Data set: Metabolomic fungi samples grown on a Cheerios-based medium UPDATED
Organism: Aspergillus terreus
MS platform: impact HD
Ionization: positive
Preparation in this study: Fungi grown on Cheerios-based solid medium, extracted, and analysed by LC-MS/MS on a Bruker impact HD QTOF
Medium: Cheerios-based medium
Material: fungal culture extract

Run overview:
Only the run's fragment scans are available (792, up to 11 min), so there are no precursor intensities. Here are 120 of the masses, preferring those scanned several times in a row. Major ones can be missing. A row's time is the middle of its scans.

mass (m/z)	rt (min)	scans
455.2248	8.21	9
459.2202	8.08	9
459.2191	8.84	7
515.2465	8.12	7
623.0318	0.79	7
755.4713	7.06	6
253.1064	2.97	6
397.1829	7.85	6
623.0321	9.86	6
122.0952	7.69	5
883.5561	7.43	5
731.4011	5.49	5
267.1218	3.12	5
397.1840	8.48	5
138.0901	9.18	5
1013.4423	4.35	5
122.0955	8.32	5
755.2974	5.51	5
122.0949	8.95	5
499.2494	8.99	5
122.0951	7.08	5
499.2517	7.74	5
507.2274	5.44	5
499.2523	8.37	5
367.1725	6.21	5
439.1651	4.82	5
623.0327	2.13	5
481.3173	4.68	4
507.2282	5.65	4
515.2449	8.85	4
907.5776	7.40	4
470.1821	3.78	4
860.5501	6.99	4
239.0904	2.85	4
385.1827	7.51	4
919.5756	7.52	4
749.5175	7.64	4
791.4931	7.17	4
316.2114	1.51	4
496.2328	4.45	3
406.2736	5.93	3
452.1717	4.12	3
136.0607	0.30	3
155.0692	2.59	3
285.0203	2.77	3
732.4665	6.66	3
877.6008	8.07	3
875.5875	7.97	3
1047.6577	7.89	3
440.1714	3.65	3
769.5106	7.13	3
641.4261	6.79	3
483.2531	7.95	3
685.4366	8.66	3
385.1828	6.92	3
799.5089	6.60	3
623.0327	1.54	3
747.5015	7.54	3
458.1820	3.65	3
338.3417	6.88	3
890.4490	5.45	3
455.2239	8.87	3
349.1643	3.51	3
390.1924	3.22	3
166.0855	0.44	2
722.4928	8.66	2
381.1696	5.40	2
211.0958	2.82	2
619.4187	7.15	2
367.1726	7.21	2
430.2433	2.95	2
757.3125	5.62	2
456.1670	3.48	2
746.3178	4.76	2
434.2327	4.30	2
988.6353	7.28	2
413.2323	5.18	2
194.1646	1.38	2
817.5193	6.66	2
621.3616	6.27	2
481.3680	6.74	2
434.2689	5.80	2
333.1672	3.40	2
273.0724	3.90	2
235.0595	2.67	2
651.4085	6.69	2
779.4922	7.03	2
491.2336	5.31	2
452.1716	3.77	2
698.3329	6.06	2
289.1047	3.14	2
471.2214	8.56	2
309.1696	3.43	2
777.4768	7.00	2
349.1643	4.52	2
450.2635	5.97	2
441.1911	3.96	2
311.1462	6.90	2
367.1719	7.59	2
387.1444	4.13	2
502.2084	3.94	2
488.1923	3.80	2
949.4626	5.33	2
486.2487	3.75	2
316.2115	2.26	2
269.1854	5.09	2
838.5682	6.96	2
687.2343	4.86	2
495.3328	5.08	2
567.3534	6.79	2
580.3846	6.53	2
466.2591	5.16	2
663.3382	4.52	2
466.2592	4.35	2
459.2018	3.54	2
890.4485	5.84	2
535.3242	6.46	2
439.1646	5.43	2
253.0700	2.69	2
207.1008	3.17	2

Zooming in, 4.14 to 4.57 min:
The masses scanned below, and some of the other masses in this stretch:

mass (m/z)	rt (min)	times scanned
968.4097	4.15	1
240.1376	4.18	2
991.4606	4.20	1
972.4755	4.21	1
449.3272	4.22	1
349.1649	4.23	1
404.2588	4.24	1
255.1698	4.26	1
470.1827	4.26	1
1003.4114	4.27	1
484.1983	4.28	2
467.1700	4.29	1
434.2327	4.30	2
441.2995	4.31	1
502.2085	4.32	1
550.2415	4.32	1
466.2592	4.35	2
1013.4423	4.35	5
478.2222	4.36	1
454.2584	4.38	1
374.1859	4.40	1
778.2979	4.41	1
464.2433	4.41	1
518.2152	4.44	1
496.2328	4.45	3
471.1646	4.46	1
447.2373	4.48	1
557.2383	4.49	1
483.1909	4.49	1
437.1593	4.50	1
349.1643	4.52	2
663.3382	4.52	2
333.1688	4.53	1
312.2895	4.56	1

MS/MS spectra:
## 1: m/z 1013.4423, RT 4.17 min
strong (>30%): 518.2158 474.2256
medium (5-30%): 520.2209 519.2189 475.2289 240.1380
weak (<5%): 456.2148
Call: Composition C56H66N2NaO14+; not identified further. Estimated probability 0.99.
Fragment ions: 240.1380: C16H18NO+

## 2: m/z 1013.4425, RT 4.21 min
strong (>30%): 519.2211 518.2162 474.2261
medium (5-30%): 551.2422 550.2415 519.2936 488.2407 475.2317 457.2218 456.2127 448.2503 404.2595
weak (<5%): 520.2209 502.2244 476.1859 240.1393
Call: Composition C56H66N2NaO14+; not identified further. Estimated probability 0.99.

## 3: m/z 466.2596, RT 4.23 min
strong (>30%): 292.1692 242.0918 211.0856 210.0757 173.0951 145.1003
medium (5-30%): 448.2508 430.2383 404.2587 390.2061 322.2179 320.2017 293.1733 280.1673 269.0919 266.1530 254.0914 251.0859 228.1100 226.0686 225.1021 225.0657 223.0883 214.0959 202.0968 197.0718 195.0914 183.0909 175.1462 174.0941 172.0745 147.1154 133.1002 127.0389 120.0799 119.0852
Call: Neutral losses: 2 H2O to 430.2383. By mass alone: 145.1003 C11H13+, 133.1002 C10H13+, 120.0799 C8H10N+, 119.0852 C9H11+.

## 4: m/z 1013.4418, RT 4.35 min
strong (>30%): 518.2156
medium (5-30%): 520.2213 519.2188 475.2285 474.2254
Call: Composition C56H66N2NaO14+; not identified further. Estimated probability 0.99.

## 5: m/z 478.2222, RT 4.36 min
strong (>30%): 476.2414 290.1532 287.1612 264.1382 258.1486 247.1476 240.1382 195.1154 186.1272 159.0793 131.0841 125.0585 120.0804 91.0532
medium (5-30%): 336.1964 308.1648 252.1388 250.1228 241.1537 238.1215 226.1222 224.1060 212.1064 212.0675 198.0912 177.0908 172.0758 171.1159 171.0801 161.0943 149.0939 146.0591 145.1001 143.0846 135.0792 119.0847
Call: Composition C28H32NO6+; not identified further. Estimated probability 1.00.
Fragment ions: 336.1964: C22H26NO2+; 308.1648: C20H22NO2+; 290.1532: C20H20NO+; 287.1612: C18H23O3+; 264.1382: C18H18NO+; 258.1486: C16H20NO2+; 252.1388: C17H18NO+; 250.1228: C17H16NO+; 247.1476: C19H19+; 240.1382: C16H18NO+; 238.1215: C16H16NO+; 226.1222: C15H16NO+; 224.1060: C15H14NO+; 212.1064: C14H14NO+; 212.0675: C10H12O5+•; 198.0912: C13H12NO+; 195.1154: C15H15+; 186.1272: C13H16N+; 177.0908: C11H13O2+; 172.0758: C11H10NO+; 171.1159: C13H15+; 171.0801: C12H11O+; 161.0943: C11H13O+; 159.0793: C11H11O+; 146.0591: C9H8NO+; 145.1001: C11H13+; 143.0846: C11H11+; 135.0792: C9H11O+; 131.0841: C10H11+; 125.0585: C7H9O2+; 120.0804: C8H10N+; 119.0847: C9H11+; 91.0532: C7H7+

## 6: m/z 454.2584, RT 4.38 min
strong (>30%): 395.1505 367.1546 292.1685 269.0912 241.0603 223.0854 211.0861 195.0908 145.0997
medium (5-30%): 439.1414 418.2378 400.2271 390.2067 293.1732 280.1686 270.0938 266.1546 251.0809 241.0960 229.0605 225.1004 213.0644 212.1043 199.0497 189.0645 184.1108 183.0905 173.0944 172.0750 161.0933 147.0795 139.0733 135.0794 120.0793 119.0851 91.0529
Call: Neutral losses: 2 H2O to 418.2378. By mass alone: 119.0851 C9H11+.

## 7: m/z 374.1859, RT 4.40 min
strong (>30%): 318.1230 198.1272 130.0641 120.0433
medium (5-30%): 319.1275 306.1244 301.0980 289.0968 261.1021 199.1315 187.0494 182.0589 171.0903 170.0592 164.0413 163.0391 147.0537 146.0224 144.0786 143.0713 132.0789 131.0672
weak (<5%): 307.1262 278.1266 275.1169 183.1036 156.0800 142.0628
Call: Neutral losses: C4H8 to 318.1230, C5H8 to 306.1244.

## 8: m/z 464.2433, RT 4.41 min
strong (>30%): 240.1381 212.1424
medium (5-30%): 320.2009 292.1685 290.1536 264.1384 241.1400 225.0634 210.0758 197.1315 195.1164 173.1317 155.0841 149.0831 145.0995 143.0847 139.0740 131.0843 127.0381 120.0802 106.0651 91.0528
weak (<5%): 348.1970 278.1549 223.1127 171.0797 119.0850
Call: Ion formula probably C28H34NO5+. Estimated probability 0.58.
Possible structures for C28H33NO5 [M+H]+ (probability): cytochalasin Z17, CC1=CCC(=O)OC23C(=O)NC(Cc4ccccc4)C2C(C)=C(C)C(O)C3C=CCC(C)C1=O (21%); none of these (79%)
Fragment ions: 348.1970: C23H26NO2+; 320.2009: C22H26NO+; 292.1685: C20H22NO+; 290.1536: C20H20NO+; 278.1549: C19H20NO+; 264.1384: C18H18NO+; 240.1381: C16H18NO+; 212.1424: C15H18N+; 210.0758: C10H12NO4+; 197.1315: C15H17+; 195.1164: C15H15+; 173.1317: C13H17+; 171.0797: C12H11O+; 155.0841: C12H11+; 145.0995: C11H13+; 143.0847: C11H11+; 139.0740: C8H11O2+; 131.0843: C10H11+; 127.0381: C6H7O3+; 120.0802: C8H10N+; 119.0850: C9H11+; 106.0651: C7H8N+; 91.0528: C7H7+

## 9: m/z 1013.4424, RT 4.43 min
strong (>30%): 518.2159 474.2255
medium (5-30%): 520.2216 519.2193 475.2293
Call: Composition C56H66N2NaO14+; not identified further. Estimated probability 0.99.

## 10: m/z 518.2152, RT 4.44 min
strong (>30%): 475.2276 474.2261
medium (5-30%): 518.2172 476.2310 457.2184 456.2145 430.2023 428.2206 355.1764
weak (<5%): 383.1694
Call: Composition C28H33NNaO7+; not identified further. Estimated probability 1.00. Likely class: Cytochalasans.
Fragment ions: 518.2172: C28H33NNaO7+ precursor; 474.2261: C27H33NNaO5+; 456.2145: C27H31NNaO4+; 430.2023: C27H28NO4+

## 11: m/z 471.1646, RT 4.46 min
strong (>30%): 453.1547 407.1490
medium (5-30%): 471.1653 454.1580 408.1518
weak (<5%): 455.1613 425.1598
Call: C25H27O9+; most likely C25H26O9 as [M+H]+. No structure assigned. Estimated probability 0.84.
Fragment ions: 471.1653: C25H27O9+ precursor; 453.1547: C25H25O8+; 425.1598: C24H25O7+; 407.1490: C24H23O6+

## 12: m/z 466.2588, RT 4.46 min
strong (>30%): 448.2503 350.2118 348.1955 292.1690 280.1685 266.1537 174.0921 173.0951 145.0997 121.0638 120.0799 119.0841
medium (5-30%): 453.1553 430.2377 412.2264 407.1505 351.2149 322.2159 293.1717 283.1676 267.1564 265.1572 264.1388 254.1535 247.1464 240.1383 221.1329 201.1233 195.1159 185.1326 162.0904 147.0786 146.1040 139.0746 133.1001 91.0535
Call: Composition C28H36NO5+; not identified further. Estimated probability 0.99.
Fragment ions: 430.2377: C28H32NO3+; 412.2264: C28H30NO2+; 350.2118: C23H28NO2+; 348.1955: C23H26NO2+; 322.2159: C22H28NO+; 292.1690: C20H22NO+; 283.1676: C19H23O2+; 280.1685: C19H22NO+; 266.1537: C18H20NO+; 265.1572: C19H21O+; 264.1388: C18H18NO+; 254.1535: C17H20NO+; 247.1464: C19H19+; 240.1383: C16H18NO+; 221.1329: C17H17+; 195.1159: C15H15+; 185.1326: C14H17+; 173.0951: C12H13O+; 162.0904: C10H12NO+; 147.0786: C10H11O+; 145.0997: C11H13+; 139.0746: C8H11O2+; 133.1001: C10H13+; 121.0638: C8H9O+; 120.0799: C8H10N+; 119.0841: C9H11+; 91.0535: C7H7+

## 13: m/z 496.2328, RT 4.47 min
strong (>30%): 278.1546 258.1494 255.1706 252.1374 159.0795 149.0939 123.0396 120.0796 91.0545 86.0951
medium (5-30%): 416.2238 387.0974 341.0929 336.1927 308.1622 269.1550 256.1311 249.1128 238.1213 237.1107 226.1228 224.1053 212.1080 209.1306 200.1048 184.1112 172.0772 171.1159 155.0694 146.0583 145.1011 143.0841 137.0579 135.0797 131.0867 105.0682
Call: Likely Cytochalasine, CC1CC=CC2C3OC3(C)C(C)C3C(Cc4ccccc4)NC(=O)C23OC(=O)OC=CC(C)(O)C1=O or a close isomer (C28H33NO7, [M+H]+). Estimated probability 0.71.
Possible structures for C28H33NO7 [M+H]+ (probability): Cytochalasine, CC1CC=CC2C3OC3(C)C(C)C3C(Cc4ccccc4)NC(=O)C23OC(=O)OC=CC(C)(O)C1=O (44%); CC1=C(C)C2C(Cc3ccccc3)NC(=O)C23OC(=O)OC=CC(C)(O)C(=O)C(C)CC=CC3C1O (18%); none of these (38%)
Fragment ions: 336.1927: C22H26NO2+; 308.1622: C20H22NO2+; 278.1546: C19H20NO+; 258.1494: C16H20NO2+; 256.1311: C16H18NO2+; 252.1374: C17H18NO+; 249.1128: C14H17O4+; 238.1213: C16H16NO+; 237.1107: C13H17O4+; 226.1228: C15H16NO+; 224.1053: C15H14NO+; 209.1306: C16H17+; 200.1048: C13H14NO+; 184.1112: C13H14N+; 171.1159: C13H15+; 159.0795: C11H11O+; 155.0694: C8H11O3+; 146.0583: C9H8NO+; 145.1011: C11H13+; 143.0841: C11H11+; 137.0579: C8H9O2+; 135.0797: C9H11O+; 120.0796: C8H10N+; 105.0682: C8H9+; 91.0545: C7H7+; 86.0951: C5H12N+

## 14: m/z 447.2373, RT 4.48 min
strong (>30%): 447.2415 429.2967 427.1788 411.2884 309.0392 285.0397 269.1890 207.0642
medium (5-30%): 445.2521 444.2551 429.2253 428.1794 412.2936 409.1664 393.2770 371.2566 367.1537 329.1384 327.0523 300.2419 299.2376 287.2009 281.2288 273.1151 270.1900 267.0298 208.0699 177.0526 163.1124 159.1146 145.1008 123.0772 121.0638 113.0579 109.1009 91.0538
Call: Ion formula probably C25H35O7+. Some main peaks are unassigned, so the spectrum may be mixed.

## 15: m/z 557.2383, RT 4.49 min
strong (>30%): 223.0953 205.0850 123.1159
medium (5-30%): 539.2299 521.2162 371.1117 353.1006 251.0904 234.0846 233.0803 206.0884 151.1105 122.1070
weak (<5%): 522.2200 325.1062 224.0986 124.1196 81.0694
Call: Ion formula probably C30H37O10+. Estimated probability 0.68.
Fragment ions: 521.2162: C30H33O8+; 371.1117: C20H19O7+; 353.1006: C20H17O6+; 325.1062: C19H17O5+; 251.0904: C13H15O5+; 233.0803: C13H13O4+; 223.0953: C12H15O4+; 205.0850: C12H13O3+; 151.1105: C10H15O+; 123.1159: C9H15+; 81.0694: C6H9+

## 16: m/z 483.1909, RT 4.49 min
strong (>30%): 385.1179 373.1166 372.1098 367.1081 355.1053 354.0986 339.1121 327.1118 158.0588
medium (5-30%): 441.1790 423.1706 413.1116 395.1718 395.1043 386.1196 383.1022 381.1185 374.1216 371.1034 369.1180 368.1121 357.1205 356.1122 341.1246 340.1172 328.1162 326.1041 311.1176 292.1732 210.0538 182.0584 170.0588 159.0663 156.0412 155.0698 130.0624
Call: Ion formula probably C29H27N2O5+. This ion alone may not settle the call. Estimated probability 0.58.
Fragment ions: 441.1790: C27H25N2O4+; 423.1706: C27H23N2O3+; 413.1116: C24H17N2O5+; 395.1718: C26H23N2O2+; 373.1166: C22H17N2O4+; 372.1098: C22H16N2O4+•; 357.1205: C22H17N2O3+; 356.1122: C22H16N2O3+•; 355.1053: C22H15N2O3+; 354.0986: C22H14N2O3+•; 339.1121: C22H15N2O2+; 327.1118: C21H15N2O2+; 311.1176: C21H15N2O+; 210.0538: C13H8NO2+; 182.0584: C12H8NO+; 170.0588: C11H8NO+; 158.0588: C10H8NO+; 155.0698: C8H11O3+

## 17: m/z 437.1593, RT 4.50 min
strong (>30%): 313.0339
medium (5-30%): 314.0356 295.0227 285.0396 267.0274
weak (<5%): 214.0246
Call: Ion formula probably C25H25O7+. Estimated probability 0.83.
Possible structures for C25H24O7 [M+H]+ (probability): Ugonin m, CC1=CCCC(C)(C)C1Cc1c(O)c(=O)cc2oc3c(O)c4c(O)cc(O)cc4oc3c12 (9%); CC1(C)CCCC2(C)Oc3c(c4c(cc3=O)oc3c(O)c5c(O)cc(O)cc5oc34)CC12 (8%); none of these (83%)
Fragment ions: 313.0339: C16H9O7+; 285.0396: C15H9O6+

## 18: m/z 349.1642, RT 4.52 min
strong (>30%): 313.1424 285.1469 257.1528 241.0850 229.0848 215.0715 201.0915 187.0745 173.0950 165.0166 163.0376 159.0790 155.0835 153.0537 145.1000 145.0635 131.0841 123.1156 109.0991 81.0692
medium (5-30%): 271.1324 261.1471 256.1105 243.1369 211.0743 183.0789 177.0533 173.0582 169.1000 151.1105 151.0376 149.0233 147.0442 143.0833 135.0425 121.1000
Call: C19H25O6+; most likely C19H24O6 as [M+H]+. No structure assigned. Estimated probability 0.94.
Fragment ions: 313.1424: C19H21O4+; 285.1469: C18H21O3+; 271.1324: C17H19O3+; 261.1471: C16H21O3+; 257.1528: C17H21O2+; 243.1369: C16H19O2+; 229.0848: C14H13O3+; 201.0915: C13H13O2+; 187.0745: C12H11O2+; 183.0789: C13H11O+; 177.0533: C10H9O3+; 173.0950: C12H13O+; 173.0582: C11H9O2+; 169.1000: C13H13+; 165.0166: C8H5O4+; 163.0376: C9H7O3+; 159.0790: C11H11O+; 153.0537: C8H9O3+; 151.1105: C10H15O+; 151.0376: C8H7O3+; 149.0233: C8H5O3+; 147.0442: C9H7O2+; 145.1000: C11H13+; 145.0635: C10H9O+; 135.0425: C8H7O2+; 131.0841: C10H11+; 123.1156: C9H15+; 121.1000: C9H13+; 81.0692: C6H9+

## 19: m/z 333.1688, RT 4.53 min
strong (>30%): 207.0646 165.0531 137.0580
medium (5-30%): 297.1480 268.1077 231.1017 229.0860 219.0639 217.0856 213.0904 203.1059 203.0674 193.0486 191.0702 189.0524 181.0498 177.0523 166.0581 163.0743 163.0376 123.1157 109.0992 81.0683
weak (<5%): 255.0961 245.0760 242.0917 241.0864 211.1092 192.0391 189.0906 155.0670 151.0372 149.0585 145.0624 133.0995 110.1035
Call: C19H25O5+; most likely C19H24O5 as [M+H]+. No structure assigned. Estimated probability 0.71.
Possible structures for C19H24O5 [M+H]+ (probability): Greensporone C, COc1cc(O)cc2c1C(=O)OC(C)CCCCCC=CC(=O)C2 (16%); COc1cc(O)c2c(c1)CC(=O)C=CCCCCCC(C)OC2=O (in silico) (11%); none of these (73%)
Fragment ions: 297.1480: C19H21O3+; 231.1017: C14H15O3+; 229.0860: C14H13O3+; 219.0639: C12H11O4+; 217.0856: C13H13O3+; 213.0904: C14H13O2+; 211.1092: C15H15O+; 207.0646: C11H11O4+; 203.1059: C13H15O2+; 193.0486: C10H9O4+; 191.0702: C11H11O3+; 189.0906: C12H13O2+; 189.0524: C11H9O3+; 181.0498: C9H9O4+; 165.0531: C9H9O3+; 163.0743: C10H11O2+; 163.0376: C9H7O3+; 151.0372: C8H7O3+; 149.0585: C9H9O2+; 137.0580: C8H9O2+; 133.0995: C10H13+; 123.1157: C9H15+; 81.0683: C6H9+

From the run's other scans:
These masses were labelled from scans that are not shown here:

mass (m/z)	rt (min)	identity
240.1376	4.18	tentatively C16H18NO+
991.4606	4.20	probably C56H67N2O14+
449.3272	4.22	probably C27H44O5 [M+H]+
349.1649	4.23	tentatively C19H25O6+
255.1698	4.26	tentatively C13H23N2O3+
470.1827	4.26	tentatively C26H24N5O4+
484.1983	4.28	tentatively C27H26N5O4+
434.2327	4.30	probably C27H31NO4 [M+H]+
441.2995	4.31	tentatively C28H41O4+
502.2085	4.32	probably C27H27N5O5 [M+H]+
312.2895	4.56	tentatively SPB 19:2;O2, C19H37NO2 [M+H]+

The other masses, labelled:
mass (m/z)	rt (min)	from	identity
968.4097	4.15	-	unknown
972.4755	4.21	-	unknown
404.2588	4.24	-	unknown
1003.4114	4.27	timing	probably [2M+H]+ of the molecule that gives 502.2085 (C27H27N5O5)
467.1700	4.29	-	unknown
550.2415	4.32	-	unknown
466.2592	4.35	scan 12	C28H36NO5+
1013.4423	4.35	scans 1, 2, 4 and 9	C56H66N2NaO14+
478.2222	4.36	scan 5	C28H32NO6+
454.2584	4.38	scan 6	unknown
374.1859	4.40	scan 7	unknown
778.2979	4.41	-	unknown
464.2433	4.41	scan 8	tentatively C28H34NO5+
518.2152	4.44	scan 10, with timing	probably [M+Na]+ of the molecule that gives 496.2328 (likely Cytochalasine or an isomer)
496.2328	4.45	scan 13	likely Cytochalasine or an isomer, C28H33NO7 [M+H]+
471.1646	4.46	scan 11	probably C25H26O9 [M+H]+
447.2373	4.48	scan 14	tentatively C25H35O7+ (the spectrum may be mixed)
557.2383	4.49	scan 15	tentatively C30H37O10+
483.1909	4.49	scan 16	tentatively C29H27N2O5+
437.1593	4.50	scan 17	tentatively C25H25O7+
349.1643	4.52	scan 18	probably C19H24O6 [M+H]+
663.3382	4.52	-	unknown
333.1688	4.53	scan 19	probably C19H24O5 [M+H]+

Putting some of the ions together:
- At 4.32 min, 2 masses probably come from one molecule, C27H27N5O5: 502.2085 [M+H]+ and 1003.4114 [2M+H]+.
- At 4.45 min, 2 masses probably come from one molecule, likely Cytochalasine or an isomer (C28H33NO7): 496.2328 [M+H]+ and 518.2152 [M+Na]+.